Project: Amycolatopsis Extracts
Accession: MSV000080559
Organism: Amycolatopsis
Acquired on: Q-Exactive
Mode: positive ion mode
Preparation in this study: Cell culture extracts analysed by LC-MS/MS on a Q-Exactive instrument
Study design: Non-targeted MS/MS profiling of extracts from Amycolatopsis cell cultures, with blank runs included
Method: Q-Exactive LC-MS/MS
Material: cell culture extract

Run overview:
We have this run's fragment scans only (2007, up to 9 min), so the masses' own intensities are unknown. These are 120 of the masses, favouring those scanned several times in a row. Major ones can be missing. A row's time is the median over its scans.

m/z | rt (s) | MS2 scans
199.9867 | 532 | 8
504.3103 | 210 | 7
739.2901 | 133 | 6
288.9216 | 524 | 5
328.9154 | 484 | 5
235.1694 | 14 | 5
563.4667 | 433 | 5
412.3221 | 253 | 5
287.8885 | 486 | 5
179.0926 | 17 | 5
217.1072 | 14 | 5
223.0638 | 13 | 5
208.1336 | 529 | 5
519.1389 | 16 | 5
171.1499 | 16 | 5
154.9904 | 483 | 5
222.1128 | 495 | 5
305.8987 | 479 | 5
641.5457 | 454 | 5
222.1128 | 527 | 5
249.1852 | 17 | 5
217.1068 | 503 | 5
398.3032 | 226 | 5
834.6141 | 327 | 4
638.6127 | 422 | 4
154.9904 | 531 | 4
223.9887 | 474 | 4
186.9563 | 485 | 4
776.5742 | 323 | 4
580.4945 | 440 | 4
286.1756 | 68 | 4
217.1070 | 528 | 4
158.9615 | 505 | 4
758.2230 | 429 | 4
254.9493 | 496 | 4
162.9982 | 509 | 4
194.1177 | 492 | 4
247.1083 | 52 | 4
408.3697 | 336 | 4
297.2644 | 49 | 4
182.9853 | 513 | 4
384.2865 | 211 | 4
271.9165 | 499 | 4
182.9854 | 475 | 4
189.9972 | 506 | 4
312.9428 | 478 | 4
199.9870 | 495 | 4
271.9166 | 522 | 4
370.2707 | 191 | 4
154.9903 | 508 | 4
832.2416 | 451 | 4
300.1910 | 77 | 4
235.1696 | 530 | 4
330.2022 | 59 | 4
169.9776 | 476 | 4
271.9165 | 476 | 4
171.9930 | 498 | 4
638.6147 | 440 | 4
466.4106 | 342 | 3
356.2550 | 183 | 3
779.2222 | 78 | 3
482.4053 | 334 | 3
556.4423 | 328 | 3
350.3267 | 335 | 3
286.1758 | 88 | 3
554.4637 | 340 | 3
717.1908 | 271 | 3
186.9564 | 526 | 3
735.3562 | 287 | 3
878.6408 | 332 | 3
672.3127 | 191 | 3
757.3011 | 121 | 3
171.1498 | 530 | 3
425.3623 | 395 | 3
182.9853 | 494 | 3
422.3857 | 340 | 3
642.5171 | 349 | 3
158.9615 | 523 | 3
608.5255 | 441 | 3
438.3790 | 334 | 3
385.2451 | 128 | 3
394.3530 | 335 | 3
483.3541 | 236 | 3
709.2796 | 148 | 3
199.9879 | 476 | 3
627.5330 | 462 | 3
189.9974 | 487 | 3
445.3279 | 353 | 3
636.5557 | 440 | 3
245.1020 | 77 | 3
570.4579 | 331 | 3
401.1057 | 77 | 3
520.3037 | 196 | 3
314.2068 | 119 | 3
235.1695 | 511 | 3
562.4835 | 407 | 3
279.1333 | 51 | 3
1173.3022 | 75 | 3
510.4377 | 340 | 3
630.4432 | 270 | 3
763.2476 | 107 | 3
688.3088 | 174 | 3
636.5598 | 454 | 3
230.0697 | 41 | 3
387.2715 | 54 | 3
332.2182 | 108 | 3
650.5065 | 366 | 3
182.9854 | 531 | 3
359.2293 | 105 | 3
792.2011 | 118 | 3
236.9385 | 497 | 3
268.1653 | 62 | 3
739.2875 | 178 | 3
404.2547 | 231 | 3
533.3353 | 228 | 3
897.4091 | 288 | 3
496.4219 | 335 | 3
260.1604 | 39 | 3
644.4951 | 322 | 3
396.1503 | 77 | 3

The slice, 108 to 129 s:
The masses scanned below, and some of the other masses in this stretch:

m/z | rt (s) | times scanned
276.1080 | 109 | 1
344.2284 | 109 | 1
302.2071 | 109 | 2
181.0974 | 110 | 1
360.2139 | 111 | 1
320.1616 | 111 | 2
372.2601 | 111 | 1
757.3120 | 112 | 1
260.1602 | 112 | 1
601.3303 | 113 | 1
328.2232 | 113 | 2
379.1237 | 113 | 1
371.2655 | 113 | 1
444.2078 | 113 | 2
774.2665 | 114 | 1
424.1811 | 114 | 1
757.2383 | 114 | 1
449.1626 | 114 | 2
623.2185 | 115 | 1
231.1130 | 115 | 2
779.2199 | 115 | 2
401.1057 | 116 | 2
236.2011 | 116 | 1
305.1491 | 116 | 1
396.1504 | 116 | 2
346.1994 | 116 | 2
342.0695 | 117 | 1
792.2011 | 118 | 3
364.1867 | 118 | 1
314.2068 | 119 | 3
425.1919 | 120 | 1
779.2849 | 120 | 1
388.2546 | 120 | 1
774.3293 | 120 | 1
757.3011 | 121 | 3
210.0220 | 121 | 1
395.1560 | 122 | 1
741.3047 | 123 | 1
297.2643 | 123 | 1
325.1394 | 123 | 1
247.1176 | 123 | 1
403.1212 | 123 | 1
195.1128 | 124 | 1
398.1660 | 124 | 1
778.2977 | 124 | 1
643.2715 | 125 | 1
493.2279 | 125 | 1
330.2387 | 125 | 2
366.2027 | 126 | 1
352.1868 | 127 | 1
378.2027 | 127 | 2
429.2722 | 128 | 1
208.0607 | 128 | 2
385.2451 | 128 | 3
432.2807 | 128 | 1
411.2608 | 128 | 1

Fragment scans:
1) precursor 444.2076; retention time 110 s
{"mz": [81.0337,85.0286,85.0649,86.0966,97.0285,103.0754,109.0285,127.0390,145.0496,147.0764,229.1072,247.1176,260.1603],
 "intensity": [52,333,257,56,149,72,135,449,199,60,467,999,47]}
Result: Fragment formulas: 247.1176 C11H19O6+, 229.1072 C11H17O5+, 127.0390 C6H7O3+, 85.0286 C4H5O2+. [M+NH4]+ of C17H30O12; a weak lead is CCC(C)C(=O)OC1C(O)C(CO)OC(OC2OC(CO)C(O)C(O)C2O)C1O or something close to it. Estimated probability 0.58.

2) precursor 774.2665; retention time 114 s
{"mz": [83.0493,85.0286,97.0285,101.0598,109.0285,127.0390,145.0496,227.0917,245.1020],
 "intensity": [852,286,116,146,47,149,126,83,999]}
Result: Fragments: 245.1020 C11H17O6+, 127.0390 C6H7O3+, 85.0286 C4H5O2+, 83.0493 C5H7O+. Ion formula C30H48NO22+; adduct and structure open. Estimated probability 0.94.

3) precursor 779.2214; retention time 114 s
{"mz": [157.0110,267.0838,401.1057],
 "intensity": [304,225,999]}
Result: Likely formula C15H22O11 ([2M+Na]+, ion C30H44NaO22+). Another ion of the same compound would help confirm this. Estimated probability 0.80.

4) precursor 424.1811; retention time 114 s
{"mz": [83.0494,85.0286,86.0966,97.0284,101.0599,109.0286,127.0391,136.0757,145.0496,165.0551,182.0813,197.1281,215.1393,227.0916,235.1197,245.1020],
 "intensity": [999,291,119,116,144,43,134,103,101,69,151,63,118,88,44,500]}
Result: Likely formula C17H26O11 ([M+NH4]+, ion C17H30NO11+). Estimated probability 0.92.

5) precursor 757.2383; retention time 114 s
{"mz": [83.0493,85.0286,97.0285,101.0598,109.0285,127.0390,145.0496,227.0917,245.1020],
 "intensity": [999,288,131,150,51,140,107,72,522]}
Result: Elutes with scan 3, and together they fit one molecule, C15H22O11, as [2M+Na]+ there and [2M+H]+ here. That would make the ion C30H45O22+.

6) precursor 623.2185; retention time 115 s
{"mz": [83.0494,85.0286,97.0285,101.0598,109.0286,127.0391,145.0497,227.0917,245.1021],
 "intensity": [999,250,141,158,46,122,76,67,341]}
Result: Assigned product ions: 245.1021 C11H17O6+, 85.0286 C4H5O2+, 83.0494 C5H7O+. Tentative composition C26H39O17+. Estimated probability 0.81.

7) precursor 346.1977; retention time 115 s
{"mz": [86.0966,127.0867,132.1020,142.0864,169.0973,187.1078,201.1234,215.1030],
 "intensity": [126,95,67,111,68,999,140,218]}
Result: Assigned product ions: 215.1030 C9H15N2O4+, 201.1234 C9H17N2O3+, 187.1078 C8H15N2O3+, 142.0864 C7H12NO2+, 127.0867 C6H11N2O+, 86.0966 C5H12N+. Likely formula C15H27N3O6 ([M+H]+, ion C15H28N3O6+). Estimated probability 0.99.
Ranked candidates for C15H27N3O6 [M+H]+: 6% Val-Asp-Ile, CCC(C)C(NC(=O)C(CC(=O)O)NC(=O)C(N)C(C)C)C(=O)O; 4% Asp-Val-Ile, CCC(C)C(NC(=O)C(NC(=O)C(N)CC(=O)O)C(C)C)C(=O)O; 4% Leu-Asp-Val, CC(C)CC(N)C(=O)NC(CC(=O)O)C(=O)NC(C(=O)O)C(C)C; 3% Val-Asp-Leu, CC(C)CC(NC(=O)C(CC(=O)O)NC(=O)C(N)C(C)C)C(=O)O; 3% Asp-Val-Leu, CC(C)CC(NC(=O)C(NC(=O)C(N)CC(=O)O)C(C)C)C(=O)O; 80% none of these

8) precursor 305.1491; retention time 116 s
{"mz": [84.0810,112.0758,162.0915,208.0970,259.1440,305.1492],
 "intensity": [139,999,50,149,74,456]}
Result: Assigned ions: 208.0970 C11H14NO3+, 112.0758 C6H10NO+, 84.0810 C5H10N+. Likely formula C16H20N2O4 ([M+H]+, ion C16H21N2O4+). Estimated probability 0.96.
Ranked candidates for C16H20N2O4 [M+H]+: 23% CC(=O)N1CCCC1C(=O)NC(Cc1ccccc1)C(=O)O; 4% CC(=O)NC(Cc1ccccc1)C(=O)N1CCCC1C(=O)O; 73% none of these

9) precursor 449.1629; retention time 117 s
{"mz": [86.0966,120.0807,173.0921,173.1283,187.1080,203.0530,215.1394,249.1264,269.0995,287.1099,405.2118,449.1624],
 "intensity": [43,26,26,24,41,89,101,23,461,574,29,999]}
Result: Elutes with scan 1, and the two masses fit one molecule, C17H30O12, as [M+NH4]+ there and [M+Na]+ here. That would make the ion C17H30NaO12+.

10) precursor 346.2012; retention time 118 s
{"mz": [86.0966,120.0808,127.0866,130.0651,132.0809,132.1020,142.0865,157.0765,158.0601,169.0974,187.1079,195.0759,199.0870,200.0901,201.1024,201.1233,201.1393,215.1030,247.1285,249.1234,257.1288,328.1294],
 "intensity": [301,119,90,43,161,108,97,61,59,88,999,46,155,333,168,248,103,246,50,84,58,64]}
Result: Assigned ions: 132.0809 C9H10N+, 86.0966 C5H12N+. Tentative composition C20H28NO4+. Much of the strong signal is not assigned to this ion.

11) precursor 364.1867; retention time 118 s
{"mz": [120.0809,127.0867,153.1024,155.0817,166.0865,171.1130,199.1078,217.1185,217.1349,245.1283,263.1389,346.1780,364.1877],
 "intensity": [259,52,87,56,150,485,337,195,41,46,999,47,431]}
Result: Fragments: 263.1389 C14H19N2O3+, 199.1078 C9H15N2O3+, 171.1130 C8H15N2O2+, 120.0809 C8H10N+. [M+H]+ of C18H25N3O5; probably Thr-Pro-Phe, CC(O)C(N)C(=O)N1CCCC1C(=O)NC(Cc1ccccc1)C(=O)O or a near isomer. Estimated probability 0.76.

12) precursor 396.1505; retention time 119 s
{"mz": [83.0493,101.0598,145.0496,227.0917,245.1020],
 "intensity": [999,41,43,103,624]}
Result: Comes out with scan 3, and the two masses fit one molecule, C15H22O11, as [2M+Na]+ there and [M+NH4]+ here. The ion is then C15H26NO11+.

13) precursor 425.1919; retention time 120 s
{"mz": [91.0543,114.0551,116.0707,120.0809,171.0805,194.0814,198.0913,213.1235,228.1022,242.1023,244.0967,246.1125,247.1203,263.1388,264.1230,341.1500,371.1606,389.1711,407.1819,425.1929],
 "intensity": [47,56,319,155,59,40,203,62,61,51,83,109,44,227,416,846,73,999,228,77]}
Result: Fragments: 389.1711 C20H25N2O6+, 341.1500 C19H21N2O4+, 264.1230 C14H18NO4+, 116.0707 C5H10NO2+. Likely formula C20H28N2O8 ([M+H]+, ion C20H29N2O8+). Estimated probability 0.95.
Ranked candidates for C20H28N2O8 [M+H]+: 13% O=C(CNC(Cc1ccccc1)C(=O)N1CCCC1C(=O)O)C(O)C(O)C(O)CO (in silico); 4% O=C(O)C1CCCN1C(=O)C(Cc1ccccc1)NCC1(O)OC(CO)C(O)C1O (in silico); 83% none of these

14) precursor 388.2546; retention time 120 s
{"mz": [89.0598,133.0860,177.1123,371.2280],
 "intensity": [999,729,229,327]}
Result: Assigned ions: 133.0860 C6H13O3+, 89.0598 C4H9O2+. [M+NH4]+ of C16H34O9: Octaethylene glycol, OCCOCCOCCOCCOCCOCCOCCOCCO. Estimated probability 0.92. Likely class: Organooxygen compounds.
Ranked candidates for C16H34O9 [M+NH4]+: 92% Octaethylene glycol, OCCOCCOCCOCCOCCOCCOCCOCCO; 8% none of these

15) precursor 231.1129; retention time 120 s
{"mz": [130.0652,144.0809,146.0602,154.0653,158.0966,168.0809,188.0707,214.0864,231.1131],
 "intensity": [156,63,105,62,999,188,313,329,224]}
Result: Neutral losses: H3N (ammonia) to 214.0864. Marker ions: 130.0652 indolylmethyl (quinolinium). [M+H]+ of Tetrahydroharman-3-carboxylic acid (C13H14N2O2); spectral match. CC1NC(C(=O)O)Cc2c1[nH]c1ccccc21

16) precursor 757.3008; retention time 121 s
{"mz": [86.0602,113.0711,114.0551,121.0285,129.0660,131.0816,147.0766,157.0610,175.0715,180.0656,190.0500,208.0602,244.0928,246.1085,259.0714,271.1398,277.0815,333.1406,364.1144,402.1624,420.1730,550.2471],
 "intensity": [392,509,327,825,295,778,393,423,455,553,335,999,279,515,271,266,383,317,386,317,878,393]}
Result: Fragments: 208.0602 C10H10NO4+, 131.0816 C5H11N2O2+, 121.0285 C7H5O2+. Likely formula C30H44N8O15 ([M+H]+, ion C30H45N8O15+). Estimated probability 0.98.

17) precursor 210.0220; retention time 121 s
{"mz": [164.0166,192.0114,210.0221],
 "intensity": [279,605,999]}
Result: Fragments: 192.0114 C9H6NO2S+, 164.0166 C8H6NOS+. Likely formula C9H7NO3S ([M+H]+, ion C9H8NO3S+). Estimated probability 0.93.

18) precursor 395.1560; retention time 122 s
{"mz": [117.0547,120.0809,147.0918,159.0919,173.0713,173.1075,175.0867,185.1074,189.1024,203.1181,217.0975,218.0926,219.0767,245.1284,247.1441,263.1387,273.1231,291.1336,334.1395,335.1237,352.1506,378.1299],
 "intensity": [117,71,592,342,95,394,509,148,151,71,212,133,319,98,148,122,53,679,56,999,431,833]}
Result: Fragment formulas: 378.1299 C17H20N3O7+, 335.1237 C16H19N2O6+, 291.1336 C15H19N2O4+. Likely formula C17H22N4O7 ([M+H]+, ion C17H23N4O7+). Estimated probability 0.92.
Ranked candidates for C17H22N4O7 [M+H]+: 11% Cc1cc2nc(C(=O)NC(N)=O)c(=O)n(CC(O)C(O)C(O)CO)c2cc1C (in silico); 89% none of these

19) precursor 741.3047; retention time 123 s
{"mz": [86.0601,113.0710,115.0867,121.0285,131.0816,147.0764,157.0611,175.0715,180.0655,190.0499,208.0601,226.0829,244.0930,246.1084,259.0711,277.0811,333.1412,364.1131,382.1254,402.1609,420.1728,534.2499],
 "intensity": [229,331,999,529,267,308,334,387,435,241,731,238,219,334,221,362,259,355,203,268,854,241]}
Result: Fragment formulas: 420.1728 C14H30NO13+, 208.0601 C10H10NO4+, 121.0285 C7H5O2+, 115.0867 C5H11N2O+. Formula only (level 4): C29H48N4O18, [M+H]+.

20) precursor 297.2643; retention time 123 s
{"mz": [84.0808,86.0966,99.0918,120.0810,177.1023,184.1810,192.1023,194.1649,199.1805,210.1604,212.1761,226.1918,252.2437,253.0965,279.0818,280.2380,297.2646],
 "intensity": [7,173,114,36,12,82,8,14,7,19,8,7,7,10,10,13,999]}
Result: Assigned product ions: 99.0918 C5H11N2+, 86.0966 C5H12N+. Likely formula C16H32N4O ([M+H]+, ion C16H33N4O+). Estimated probability 0.72.

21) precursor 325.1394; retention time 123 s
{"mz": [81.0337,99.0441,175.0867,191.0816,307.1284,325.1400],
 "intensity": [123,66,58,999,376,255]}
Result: Losses from the precursor: H2O to 307.1284. [M+H]+ of C15H20N2O6, probably Quinoxalinedione + 2Methyl +, Cc1cc2[nH]c(=O)c(=O)n(CC(O)C(O)C(O)CO)c2cc1C. Estimated probability 0.84.
Ranked candidates for C15H20N2O6 [M+H]+: 84% Quinoxalinedione + 2Methyl +, Cc1cc2[nH]c(=O)c(=O)n(CC(O)C(O)C(O)CO)c2cc1C; 16% none of these

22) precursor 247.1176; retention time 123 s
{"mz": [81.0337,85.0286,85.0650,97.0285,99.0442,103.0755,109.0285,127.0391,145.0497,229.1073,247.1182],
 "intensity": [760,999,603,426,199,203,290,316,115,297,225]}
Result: Fragment formulas: 85.0286 C4H5O2+, 81.0337 C5H5O+. Ion formula C11H19O6+; adduct and structure open. Estimated probability 1.00.

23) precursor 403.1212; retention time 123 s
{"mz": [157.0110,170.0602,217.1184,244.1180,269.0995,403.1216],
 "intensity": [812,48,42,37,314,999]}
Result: Likely formula C15H24O11 ([M+Na]+, ion C15H24NaO11+). Another ion of the same compound would help confirm this. Estimated probability 0.80.

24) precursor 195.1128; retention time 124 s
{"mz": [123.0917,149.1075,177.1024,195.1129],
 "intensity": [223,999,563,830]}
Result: Assigned ions: 177.1024 C10H13N2O+, 149.1075 C9H13N2+, 123.0917 C7H11N2+. Ion formula C10H15N2O2+; adduct and structure open. Estimated probability 0.99.

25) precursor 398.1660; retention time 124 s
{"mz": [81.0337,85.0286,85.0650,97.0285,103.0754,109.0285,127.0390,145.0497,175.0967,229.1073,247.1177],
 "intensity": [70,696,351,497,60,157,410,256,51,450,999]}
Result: Appears at about the same time as scan 23, and the two masses fit one molecule, C15H24O11, as [M+Na]+ there and [M+NH4]+ here. So this ion is probably C15H28NO11+.

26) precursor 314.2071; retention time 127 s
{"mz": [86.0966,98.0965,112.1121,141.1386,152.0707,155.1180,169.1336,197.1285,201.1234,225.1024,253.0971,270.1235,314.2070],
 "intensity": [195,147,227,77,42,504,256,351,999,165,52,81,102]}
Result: Assigned product ions: 201.1234 C9H17N2O3+, 197.1285 C10H17N2O2+, 169.1336 C9H17N2O+, 155.1180 C8H15N2O+. Ion formula C15H28N3O4+; adduct and structure open. Estimated probability 0.99. Likely class: Carboxylic acids and derivatives.

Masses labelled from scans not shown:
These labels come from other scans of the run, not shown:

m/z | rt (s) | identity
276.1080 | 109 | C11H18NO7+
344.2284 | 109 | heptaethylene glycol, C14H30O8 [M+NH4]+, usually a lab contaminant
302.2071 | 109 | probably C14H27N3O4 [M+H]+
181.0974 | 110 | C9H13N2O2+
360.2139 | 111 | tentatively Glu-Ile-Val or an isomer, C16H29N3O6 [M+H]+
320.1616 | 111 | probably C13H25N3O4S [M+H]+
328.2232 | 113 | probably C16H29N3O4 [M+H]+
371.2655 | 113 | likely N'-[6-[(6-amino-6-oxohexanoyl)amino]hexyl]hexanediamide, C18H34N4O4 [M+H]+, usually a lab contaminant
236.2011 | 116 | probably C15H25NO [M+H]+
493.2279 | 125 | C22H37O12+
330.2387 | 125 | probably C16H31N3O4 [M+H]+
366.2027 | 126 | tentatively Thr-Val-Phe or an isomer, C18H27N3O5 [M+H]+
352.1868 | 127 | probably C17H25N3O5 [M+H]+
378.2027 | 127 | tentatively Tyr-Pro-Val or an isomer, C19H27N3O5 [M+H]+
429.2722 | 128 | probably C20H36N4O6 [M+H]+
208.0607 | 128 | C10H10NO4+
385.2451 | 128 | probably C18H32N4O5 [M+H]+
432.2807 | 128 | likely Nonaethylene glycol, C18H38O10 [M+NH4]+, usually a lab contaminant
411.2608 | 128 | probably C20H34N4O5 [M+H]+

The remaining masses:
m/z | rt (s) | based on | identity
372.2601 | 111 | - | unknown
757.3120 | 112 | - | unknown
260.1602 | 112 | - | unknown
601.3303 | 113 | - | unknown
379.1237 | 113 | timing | probably [M+H]+ of the molecule that gives 396.1504 (C15H22O11)
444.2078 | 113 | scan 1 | tentatively CCC(C)C(=O)OC1C(O)C(CO)OC(OC2OC(CO)C(O)C(O)C2O)C1O or an isomer, C17H30O12 [M+NH4]+
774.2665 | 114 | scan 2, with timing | probably [2M+NH4]+ of the molecule that gives 396.1504 (C15H22O11)
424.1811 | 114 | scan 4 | probably C17H26O11 [M+NH4]+
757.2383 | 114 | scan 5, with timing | probably [2M+H]+ of the molecule that gives 396.1504 (C15H22O11)
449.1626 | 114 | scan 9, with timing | probably [M+Na]+ of the molecule that gives 444.2078 (C17H30O12)
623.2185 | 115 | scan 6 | tentatively C26H39O17+
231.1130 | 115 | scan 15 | putatively Tetrahydroharman-3-carboxylic acid, C13H14N2O2 [M+H]+
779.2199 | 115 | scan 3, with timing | probably [2M+Na]+ of the molecule that gives 396.1504 (C15H22O11)
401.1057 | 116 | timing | probably [M+Na]+ of the molecule that gives 396.1504 (C15H22O11)
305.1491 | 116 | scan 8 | probably C16H20N2O4 [M+H]+
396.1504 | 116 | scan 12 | probably C15H22O11 [M+NH4]+
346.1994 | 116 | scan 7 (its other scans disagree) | probably C15H27N3O6 [M+H]+
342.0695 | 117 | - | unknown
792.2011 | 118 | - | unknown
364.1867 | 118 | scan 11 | likely Thr-Pro-Phe or an isomer, C18H25N3O5 [M+H]+
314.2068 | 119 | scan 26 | C15H28N3O4+
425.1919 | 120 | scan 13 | probably C20H28N2O8 [M+H]+
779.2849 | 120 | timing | probably [M+Na]+ of the molecule that gives 757.3011 (C30H44N8O15)
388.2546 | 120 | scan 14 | Octaethylene glycol, C16H34O9 [M+NH4]+, usually a lab contaminant
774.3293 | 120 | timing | probably [M+NH4]+ of the molecule that gives 757.3011 (C30H44N8O15)
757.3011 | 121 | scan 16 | probably C30H44N8O15 [M+H]+
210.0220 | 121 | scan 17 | probably C9H7NO3S [M+H]+
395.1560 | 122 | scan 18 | probably C17H22N4O7 [M+H]+
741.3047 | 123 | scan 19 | probably C29H48N4O18 [M+H]+
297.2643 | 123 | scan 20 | probably C16H32N4O [M+H]+
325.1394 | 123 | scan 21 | likely Quinoxalinedione + 2Methyl +, C15H20N2O6 [M+H]+
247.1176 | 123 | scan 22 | C11H19O6+
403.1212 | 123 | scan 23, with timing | probably [M+Na]+ of the molecule that gives 398.1660 (C15H24O11)
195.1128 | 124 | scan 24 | C10H15N2O2+
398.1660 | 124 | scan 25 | probably C15H24O11 [M+NH4]+
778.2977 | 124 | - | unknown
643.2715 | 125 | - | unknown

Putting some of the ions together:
- At 113 s, 2 masses probably come from one molecule, tentatively CCC(C)C(=O)OC1C(O)C(CO)OC(OC2OC(CO)C(O)C(O)C2O)C1O or an isomer (C17H30O12): 444.2078 [M+NH4]+ and 449.1626 [M+Na]+.
- At 116 s, 6 masses probably come from one molecule, C15H22O11: 396.1504 [M+NH4]+, 379.1237 [M+H]+, 401.1057 [M+Na]+, 757.2383 [2M+H]+, 779.2199 [2M+Na]+ and 774.2665 [2M+NH4]+.
- At 121 s, 3 masses probably come from one molecule, C30H44N8O15: 757.3011 [M+H]+, 779.2849 [M+Na]+ and 774.3293 [M+NH4]+.
- At 124 s, 2 masses probably come from one molecule, C15H24O11: 398.1660 [M+NH4]+ and 403.1212 [M+Na]+.